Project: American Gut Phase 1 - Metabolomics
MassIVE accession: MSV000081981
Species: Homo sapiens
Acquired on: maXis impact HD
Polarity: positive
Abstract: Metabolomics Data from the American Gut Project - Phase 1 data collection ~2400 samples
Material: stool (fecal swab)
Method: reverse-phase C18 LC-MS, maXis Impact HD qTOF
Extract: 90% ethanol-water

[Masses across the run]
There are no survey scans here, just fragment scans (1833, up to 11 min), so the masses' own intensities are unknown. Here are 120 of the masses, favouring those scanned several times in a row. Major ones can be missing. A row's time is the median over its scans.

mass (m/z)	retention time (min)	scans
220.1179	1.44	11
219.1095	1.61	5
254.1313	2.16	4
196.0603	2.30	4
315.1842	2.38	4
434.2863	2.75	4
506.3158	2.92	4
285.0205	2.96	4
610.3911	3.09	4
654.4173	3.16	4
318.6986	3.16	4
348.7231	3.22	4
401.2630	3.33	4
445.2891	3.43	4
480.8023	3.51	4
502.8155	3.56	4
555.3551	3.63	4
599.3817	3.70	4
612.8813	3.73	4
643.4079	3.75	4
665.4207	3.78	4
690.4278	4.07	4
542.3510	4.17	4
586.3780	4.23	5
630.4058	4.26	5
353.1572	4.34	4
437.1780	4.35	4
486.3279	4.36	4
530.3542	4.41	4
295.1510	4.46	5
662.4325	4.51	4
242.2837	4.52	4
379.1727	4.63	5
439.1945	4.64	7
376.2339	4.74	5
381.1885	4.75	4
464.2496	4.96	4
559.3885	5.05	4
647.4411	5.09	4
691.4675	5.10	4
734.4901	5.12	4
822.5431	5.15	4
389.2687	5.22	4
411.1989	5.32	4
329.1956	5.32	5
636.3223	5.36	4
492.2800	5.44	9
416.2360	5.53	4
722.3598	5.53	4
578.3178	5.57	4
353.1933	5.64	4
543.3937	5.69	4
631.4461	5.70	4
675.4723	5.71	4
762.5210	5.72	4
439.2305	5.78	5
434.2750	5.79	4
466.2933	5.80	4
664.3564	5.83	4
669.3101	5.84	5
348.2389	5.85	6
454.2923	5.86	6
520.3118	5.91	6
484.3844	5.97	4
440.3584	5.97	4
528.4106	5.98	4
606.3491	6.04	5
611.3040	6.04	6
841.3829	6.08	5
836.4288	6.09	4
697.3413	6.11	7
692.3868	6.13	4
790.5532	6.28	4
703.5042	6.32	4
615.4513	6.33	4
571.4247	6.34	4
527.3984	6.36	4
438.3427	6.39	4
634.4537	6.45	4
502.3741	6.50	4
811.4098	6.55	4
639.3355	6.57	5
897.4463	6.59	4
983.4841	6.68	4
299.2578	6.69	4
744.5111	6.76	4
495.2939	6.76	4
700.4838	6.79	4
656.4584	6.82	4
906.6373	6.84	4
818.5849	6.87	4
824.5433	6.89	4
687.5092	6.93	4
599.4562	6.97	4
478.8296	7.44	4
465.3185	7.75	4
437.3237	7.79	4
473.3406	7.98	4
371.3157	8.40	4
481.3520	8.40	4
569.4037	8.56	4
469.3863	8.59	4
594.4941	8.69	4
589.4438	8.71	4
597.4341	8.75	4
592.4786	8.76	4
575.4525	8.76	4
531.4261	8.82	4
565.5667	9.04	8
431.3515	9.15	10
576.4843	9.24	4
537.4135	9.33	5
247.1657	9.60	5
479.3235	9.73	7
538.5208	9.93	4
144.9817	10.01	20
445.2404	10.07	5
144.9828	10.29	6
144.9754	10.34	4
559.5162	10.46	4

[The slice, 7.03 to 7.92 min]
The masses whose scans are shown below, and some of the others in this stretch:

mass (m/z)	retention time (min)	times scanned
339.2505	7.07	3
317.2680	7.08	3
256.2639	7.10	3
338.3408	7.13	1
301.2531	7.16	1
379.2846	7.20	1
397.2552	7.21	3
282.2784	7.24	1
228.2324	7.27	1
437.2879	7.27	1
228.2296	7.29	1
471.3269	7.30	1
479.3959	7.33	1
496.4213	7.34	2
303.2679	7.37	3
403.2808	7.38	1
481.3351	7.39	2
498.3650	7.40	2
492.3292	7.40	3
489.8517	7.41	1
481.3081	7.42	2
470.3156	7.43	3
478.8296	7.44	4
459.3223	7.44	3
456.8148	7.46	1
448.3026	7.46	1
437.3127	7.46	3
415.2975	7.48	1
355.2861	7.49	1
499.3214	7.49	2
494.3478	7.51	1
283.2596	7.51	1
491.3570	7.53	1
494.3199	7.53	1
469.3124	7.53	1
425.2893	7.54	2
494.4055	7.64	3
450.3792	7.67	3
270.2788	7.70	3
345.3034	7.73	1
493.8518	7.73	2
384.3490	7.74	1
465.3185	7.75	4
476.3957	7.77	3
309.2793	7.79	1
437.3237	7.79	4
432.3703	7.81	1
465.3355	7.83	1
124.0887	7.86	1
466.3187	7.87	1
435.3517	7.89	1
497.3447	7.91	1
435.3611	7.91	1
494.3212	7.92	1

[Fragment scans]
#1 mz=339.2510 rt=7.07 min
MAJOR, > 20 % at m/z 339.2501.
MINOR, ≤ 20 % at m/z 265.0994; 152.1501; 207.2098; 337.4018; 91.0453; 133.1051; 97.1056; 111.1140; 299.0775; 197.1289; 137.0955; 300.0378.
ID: Ion formula probably C18H36NaO4+. A better scan would help confirm this.

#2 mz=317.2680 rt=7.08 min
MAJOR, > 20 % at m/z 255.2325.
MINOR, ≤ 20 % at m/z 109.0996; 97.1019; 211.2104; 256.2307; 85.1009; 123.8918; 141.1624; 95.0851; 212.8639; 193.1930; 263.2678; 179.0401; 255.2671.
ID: [M+H]+ of C18H36O4; a weak lead is 2-(2-hydroxyethoxy)ethyl tetradecanoate, CCCCCCCCCCCCCC(=O)OCCOCCO or something close to it. A better scan would help confirm this.
Assigned peaks: 255.2671 C17H35O+ loss of CH2O3 | 255.2325 C16H31O2+ loss of C2H6O2 | 97.1019 C7H13+ | 95.0851 C7H11+ | 85.1009 C6H13+

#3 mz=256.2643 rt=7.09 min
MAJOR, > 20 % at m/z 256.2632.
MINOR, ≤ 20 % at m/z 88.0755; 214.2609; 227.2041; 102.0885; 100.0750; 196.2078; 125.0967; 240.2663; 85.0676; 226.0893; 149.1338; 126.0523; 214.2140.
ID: The ion is C16H34NO+. A better scan would help confirm this.

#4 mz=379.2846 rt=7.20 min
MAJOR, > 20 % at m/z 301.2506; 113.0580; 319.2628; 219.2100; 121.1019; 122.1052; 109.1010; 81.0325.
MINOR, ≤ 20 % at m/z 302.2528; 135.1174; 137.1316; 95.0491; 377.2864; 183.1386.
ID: Ion C23H39O4+, likely [M+H]+ of C23H38O4; structure open.
Assigned peaks: 319.2628 C21H35O2+ loss of C2H4O2 | 301.2506 C21H33O+ loss of C2H6O3 | 219.2100 C16H27+ loss of C7H12O4 | 183.1386 C11H19O2+ loss of C12H20O2 | 137.1316 C10H17+ | 135.1174 C10H15+ | 121.1019 C9H13+ | 109.1010 C8H13+ | 95.0491 C6H7O+ | 81.0325 C5H5O+
Candidates for C23H38O4 [M+H]+, with the chance of each: Persenone A, CCCCCC=CCC=CCCCCCC=CC(=O)CC(O)COC(C)=O, p=0.51 | none of these, p=0.49

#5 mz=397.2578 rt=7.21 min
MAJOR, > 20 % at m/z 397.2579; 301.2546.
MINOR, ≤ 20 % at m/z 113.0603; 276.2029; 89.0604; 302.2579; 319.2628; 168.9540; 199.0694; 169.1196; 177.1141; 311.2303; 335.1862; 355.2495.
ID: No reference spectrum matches. No formula scored well. Small ions: 113.0603 C6H9O2+, 89.0604 C4H9O2+. Often a marker: 89.0604 (polyethylene glycol unit); isomers are possible.

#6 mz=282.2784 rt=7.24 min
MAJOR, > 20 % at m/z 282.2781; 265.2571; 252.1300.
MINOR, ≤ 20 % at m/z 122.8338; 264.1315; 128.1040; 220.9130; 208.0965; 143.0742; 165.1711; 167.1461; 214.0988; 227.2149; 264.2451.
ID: The ion is C18H36NO+. A better scan would help confirm this.

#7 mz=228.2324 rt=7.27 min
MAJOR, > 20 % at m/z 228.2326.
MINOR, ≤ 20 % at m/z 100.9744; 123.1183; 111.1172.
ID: Ion formula probably C14H30NO+.

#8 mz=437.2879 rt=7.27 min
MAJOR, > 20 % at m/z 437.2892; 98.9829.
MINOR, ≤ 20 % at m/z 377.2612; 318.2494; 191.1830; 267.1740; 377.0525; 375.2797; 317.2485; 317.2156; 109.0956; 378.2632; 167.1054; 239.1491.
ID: Ion formula probably C25H41O6+. A better scan would help confirm this.

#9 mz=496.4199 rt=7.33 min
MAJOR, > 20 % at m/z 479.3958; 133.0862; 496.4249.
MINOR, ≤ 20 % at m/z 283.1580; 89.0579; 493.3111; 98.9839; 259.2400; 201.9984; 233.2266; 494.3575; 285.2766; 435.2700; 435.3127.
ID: Ion formula probably C26H58NO7+.
Assigned peaks: 496.4249 precursor | 479.3958 C26H55O7+ loss of NH3 | 259.2400 C19H31+ | 233.2266 C17H29+
Candidates for C26H54O7 [M+NH4]+, with the chance of each: 3,6,9,12,15,18-Hexaoxadotriacontan-1-ol, CCCCCCCCCCCCCCOCCOCCOCCOCCOCCOCCO, p=0.19 | none of these, p=0.81

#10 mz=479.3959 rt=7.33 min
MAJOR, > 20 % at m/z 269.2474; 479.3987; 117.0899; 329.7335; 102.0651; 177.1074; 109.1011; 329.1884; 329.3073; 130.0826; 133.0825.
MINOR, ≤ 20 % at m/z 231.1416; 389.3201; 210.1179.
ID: Ion formula probably C26H55O7+. A better scan would help confirm this.

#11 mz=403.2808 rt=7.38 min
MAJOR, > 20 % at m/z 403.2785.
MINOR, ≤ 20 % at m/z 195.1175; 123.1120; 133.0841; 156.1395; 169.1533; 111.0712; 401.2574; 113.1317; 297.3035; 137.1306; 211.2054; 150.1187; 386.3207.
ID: Ion formula probably C23H40NaO4+. This ion alone may not settle the call.

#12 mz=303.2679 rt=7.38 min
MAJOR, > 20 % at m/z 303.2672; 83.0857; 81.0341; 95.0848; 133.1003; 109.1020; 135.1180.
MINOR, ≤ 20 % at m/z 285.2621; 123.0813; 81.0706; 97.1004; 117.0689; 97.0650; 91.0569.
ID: Ion formula probably C21H35O+.
Assigned peaks: 303.2672 precursor | 117.0689 C9H9+ loss of C12H26O | 97.1004 C7H13+ | 97.0650 C6H9O+ | 95.0848 C7H11+ | 83.0857 C6H11+ | 81.0706 C6H9+ | 81.0341 C5H5O+
Candidates for C21H34O [M+H]+, with the chance of each: CC(=O)C1CCC2(C)C(CCC3C4CCCC4(C)CCC32)C1, p=0.04 | CC=C1CCC2C3CCC4CC(O)CCC4(C)C3CCC12C, p=0.04 | 3beta-Hydroxypregn-5-ene, CCC1CCC2C3CC=C4CC(O)CCC4(C)C3CCC12C, p=0.03 | none of these, p=0.89

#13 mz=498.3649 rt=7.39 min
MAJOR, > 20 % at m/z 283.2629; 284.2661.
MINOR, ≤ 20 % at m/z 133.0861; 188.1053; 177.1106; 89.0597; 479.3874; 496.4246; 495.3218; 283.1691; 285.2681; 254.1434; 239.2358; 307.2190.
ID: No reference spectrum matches. No formula scored well. Small ions: 89.0597 C4H9O2+.

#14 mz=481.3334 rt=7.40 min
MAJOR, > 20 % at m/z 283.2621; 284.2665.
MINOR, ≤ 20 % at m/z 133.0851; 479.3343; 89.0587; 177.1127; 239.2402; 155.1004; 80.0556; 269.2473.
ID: Ion formula probably C24H49O9+.
Assigned peaks: 283.2621 C18H35O2+ loss of C6H14O7 | 89.0587 C4H9O2+

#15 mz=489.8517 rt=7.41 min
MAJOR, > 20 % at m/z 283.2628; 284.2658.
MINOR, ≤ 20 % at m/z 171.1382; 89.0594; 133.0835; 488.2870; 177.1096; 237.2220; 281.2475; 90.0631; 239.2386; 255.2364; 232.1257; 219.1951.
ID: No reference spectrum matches. No formula scored well. Small ions: 171.1382 C10H19O2+, 89.0594 C4H9O2+.

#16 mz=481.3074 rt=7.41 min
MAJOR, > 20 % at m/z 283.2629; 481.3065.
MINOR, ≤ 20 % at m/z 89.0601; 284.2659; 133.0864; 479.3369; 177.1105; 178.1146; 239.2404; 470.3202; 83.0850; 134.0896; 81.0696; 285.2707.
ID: Ion formula probably C29H46KO3+. This ion alone may not settle the call.
Assigned peaks: 481.3065 precursor | 283.2629 C18H35O2+ loss of C11H11KO | 83.0850 C6H11+

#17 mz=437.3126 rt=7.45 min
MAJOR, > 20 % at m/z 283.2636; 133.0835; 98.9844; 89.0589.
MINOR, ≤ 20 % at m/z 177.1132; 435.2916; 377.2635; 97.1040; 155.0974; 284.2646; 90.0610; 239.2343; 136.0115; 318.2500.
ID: Ion formula probably C22H45O8+. A better scan would help confirm this.

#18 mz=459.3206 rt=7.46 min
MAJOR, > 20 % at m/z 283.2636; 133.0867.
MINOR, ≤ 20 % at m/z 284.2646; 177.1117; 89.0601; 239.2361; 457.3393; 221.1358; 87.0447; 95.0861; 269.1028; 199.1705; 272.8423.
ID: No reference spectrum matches. No formula scored well. Small ions: 89.0601 C4H9O2+.

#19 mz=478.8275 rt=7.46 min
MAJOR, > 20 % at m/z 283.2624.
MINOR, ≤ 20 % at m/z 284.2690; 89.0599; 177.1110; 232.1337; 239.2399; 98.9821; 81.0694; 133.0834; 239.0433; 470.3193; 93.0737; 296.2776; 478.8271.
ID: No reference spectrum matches. No formula scored well. Small ions: 89.0599 C4H9O2+, 81.0694 C6H9+.

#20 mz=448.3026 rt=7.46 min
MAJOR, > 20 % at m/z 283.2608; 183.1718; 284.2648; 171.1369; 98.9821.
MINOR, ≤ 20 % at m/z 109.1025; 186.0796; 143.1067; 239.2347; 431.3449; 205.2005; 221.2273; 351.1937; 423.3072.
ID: Ion formula probably C26H42NO5+. A better scan would help confirm this.

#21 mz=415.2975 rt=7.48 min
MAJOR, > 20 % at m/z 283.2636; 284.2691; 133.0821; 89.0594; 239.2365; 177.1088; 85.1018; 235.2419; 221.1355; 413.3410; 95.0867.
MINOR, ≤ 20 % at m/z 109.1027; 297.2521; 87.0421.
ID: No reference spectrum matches. No formula scored well. Small ions: 89.0594 C4H9O2+, 85.1018 C6H13+. Often a marker: 89.0594 (polyethylene glycol unit); isomers are possible.

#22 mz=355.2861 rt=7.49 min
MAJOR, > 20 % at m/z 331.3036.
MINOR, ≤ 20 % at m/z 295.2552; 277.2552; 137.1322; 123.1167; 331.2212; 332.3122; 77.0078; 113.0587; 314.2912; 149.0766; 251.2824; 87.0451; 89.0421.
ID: The ion is C21H39O4+. A better scan would help confirm this. Much of the strong signal is not assigned to this ion.

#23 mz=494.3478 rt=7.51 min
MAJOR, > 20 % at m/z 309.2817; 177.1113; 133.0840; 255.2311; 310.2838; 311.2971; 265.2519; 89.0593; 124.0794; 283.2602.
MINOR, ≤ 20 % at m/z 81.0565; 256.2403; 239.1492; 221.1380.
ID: Ion formula probably C28H48NO6+. A better scan would help confirm this.

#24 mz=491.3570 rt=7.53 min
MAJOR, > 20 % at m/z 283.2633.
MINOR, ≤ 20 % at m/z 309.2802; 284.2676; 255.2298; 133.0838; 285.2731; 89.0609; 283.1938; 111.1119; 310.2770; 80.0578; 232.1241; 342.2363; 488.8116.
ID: [M+H]+ of C26H50O8; a weak lead is CCCCCCCCCCCCCCCC(=O)OCCOCCOCCOCCOCC(=O)O or something close to it. A better scan would help confirm this.
Assigned peaks: 283.2633 C18H35O2+ | 255.2298 C16H31O2+

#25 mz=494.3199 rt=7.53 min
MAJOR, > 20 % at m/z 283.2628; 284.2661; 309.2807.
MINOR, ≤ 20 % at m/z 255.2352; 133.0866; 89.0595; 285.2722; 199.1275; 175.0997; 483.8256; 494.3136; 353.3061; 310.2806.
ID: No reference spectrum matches. No formula scored well. Small ions: 89.0595 C4H9O2+.

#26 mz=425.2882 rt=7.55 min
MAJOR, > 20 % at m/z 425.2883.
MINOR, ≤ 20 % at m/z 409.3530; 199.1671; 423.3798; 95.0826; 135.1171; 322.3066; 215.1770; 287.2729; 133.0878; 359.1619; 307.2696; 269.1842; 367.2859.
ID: Ion formula probably C22H42NaO6+. A better scan would help confirm this.

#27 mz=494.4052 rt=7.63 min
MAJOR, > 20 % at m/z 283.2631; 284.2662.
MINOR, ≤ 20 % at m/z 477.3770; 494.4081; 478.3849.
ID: The ion is C26H56NO7+. Much of the strong signal is not assigned to this ion.

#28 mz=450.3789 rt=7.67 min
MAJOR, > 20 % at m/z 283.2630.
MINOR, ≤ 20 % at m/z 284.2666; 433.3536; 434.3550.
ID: The ion is C24H52NO6+. Much of the strong signal is not assigned to this ion.

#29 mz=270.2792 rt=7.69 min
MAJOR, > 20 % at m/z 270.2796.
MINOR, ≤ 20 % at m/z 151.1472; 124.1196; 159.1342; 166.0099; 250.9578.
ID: Ion formula probably C17H36NO+.

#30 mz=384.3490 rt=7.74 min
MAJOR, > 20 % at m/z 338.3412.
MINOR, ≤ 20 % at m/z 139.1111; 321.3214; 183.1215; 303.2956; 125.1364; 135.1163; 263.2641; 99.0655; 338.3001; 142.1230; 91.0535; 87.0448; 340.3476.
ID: The ion is C23H46NO3+. A better scan would help confirm this.
Assigned peaks: 338.3412 C22H44NO+ loss of CH2O2 | 142.1230 C8H16NO+ | 139.1111 C9H15O+ | 135.1163 C10H15+ | 91.0535 C7H7+ | 87.0448 C4H7O2+

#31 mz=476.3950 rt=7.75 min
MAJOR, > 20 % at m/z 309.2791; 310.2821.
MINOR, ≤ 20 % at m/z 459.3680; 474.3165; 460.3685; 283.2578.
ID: The ion is C26H54NO6+. Much of the strong signal is not assigned to this ion.

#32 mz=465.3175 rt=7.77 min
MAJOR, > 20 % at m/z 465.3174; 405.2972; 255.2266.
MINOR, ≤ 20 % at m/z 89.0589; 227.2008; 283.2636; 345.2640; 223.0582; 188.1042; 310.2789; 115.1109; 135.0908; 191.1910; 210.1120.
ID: Ion formula probably C25H46NaO6+. A better scan would help confirm this.

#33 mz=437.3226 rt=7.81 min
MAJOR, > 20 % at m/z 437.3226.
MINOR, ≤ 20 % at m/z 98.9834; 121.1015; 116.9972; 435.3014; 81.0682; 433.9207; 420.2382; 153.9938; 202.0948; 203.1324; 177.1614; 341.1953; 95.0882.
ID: Ion formula probably C24H46NaO5+. This ion alone may not settle the call.
Assigned peaks: 437.3226 precursor | 121.1015 C9H13+

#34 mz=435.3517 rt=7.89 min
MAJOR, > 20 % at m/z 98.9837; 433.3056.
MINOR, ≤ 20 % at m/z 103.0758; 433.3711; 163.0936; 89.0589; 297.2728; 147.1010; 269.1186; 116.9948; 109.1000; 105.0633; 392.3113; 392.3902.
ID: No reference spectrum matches. No formula scored well. Small ions: 103.0758 C5H11O2+, 89.0589 C4H9O2+.

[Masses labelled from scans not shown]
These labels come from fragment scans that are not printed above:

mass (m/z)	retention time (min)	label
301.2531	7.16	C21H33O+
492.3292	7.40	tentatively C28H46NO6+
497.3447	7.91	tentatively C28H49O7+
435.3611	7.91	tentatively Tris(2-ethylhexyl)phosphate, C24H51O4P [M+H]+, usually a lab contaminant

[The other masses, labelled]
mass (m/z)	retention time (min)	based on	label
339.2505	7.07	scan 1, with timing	probably [M+Na]+ of the molecule that gives 317.2680 (tentatively 2-(2-hydroxyethoxy)ethyl tetradecanoate or an isomer), usually a lab contaminant
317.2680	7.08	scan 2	tentatively 2-(2-hydroxyethoxy)ethyl tetradecanoate or an isomer, C18H36O4 [M+H]+, usually a lab contaminant
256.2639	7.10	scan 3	probably C16H34NO+
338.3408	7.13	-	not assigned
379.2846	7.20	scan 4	probably C23H38O4 [M+H]+
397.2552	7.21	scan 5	not assigned
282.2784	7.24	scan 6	probably C18H36NO+
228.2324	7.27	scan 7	tentatively C14H30NO+
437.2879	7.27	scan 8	tentatively C25H41O6+
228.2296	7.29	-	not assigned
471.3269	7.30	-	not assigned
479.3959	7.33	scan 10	tentatively C26H55O7+
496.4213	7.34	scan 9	tentatively C26H58NO7+
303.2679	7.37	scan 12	tentatively C21H35O+
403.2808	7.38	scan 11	tentatively C23H40NaO4+
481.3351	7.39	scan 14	tentatively C24H49O9+
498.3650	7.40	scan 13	not assigned
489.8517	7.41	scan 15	not assigned
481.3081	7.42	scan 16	tentatively C29H46KO3+
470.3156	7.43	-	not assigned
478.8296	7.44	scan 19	not assigned
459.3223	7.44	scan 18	not assigned
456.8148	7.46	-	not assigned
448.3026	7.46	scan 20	tentatively C26H42NO5+
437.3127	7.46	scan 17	tentatively C22H45O8+
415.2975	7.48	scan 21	not assigned
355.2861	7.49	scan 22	probably C21H39O4+ (the spectrum may be mixed)
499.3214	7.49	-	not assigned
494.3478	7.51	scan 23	tentatively C28H48NO6+
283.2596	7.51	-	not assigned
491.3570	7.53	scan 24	tentatively CCCCCCCCCCCCCCCC(=O)OCCOCCOCCOCCOCC(=O)O or an isomer, C26H50O8 [M+H]+, usually a lab contaminant
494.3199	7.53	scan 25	not assigned
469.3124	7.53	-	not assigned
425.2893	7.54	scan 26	tentatively C22H42NaO6+
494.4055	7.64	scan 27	probably C26H56NO7+ (the spectrum may be mixed)
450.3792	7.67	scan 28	probably C24H52NO6+ (the spectrum may be mixed)
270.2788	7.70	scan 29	tentatively C17H36NO+
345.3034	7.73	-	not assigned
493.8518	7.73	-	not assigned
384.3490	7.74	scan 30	probably C23H46NO3+
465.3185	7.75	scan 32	tentatively C25H46NaO6+
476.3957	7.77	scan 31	probably C26H54NO6+ (the spectrum may be mixed)
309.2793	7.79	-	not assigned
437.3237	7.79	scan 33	tentatively C24H46NaO5+
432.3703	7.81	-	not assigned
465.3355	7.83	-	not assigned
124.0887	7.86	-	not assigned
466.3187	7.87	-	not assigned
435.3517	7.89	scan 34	not assigned
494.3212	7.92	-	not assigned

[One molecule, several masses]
- At 7.08 min, 2 masses probably come from one molecule, tentatively 2-(2-hydroxyethoxy)ethyl tetradecanoate or an isomer (C18H36O4), usually a lab contaminant: 317.2680 [M+H]+ and 339.2505 [M+Na]+.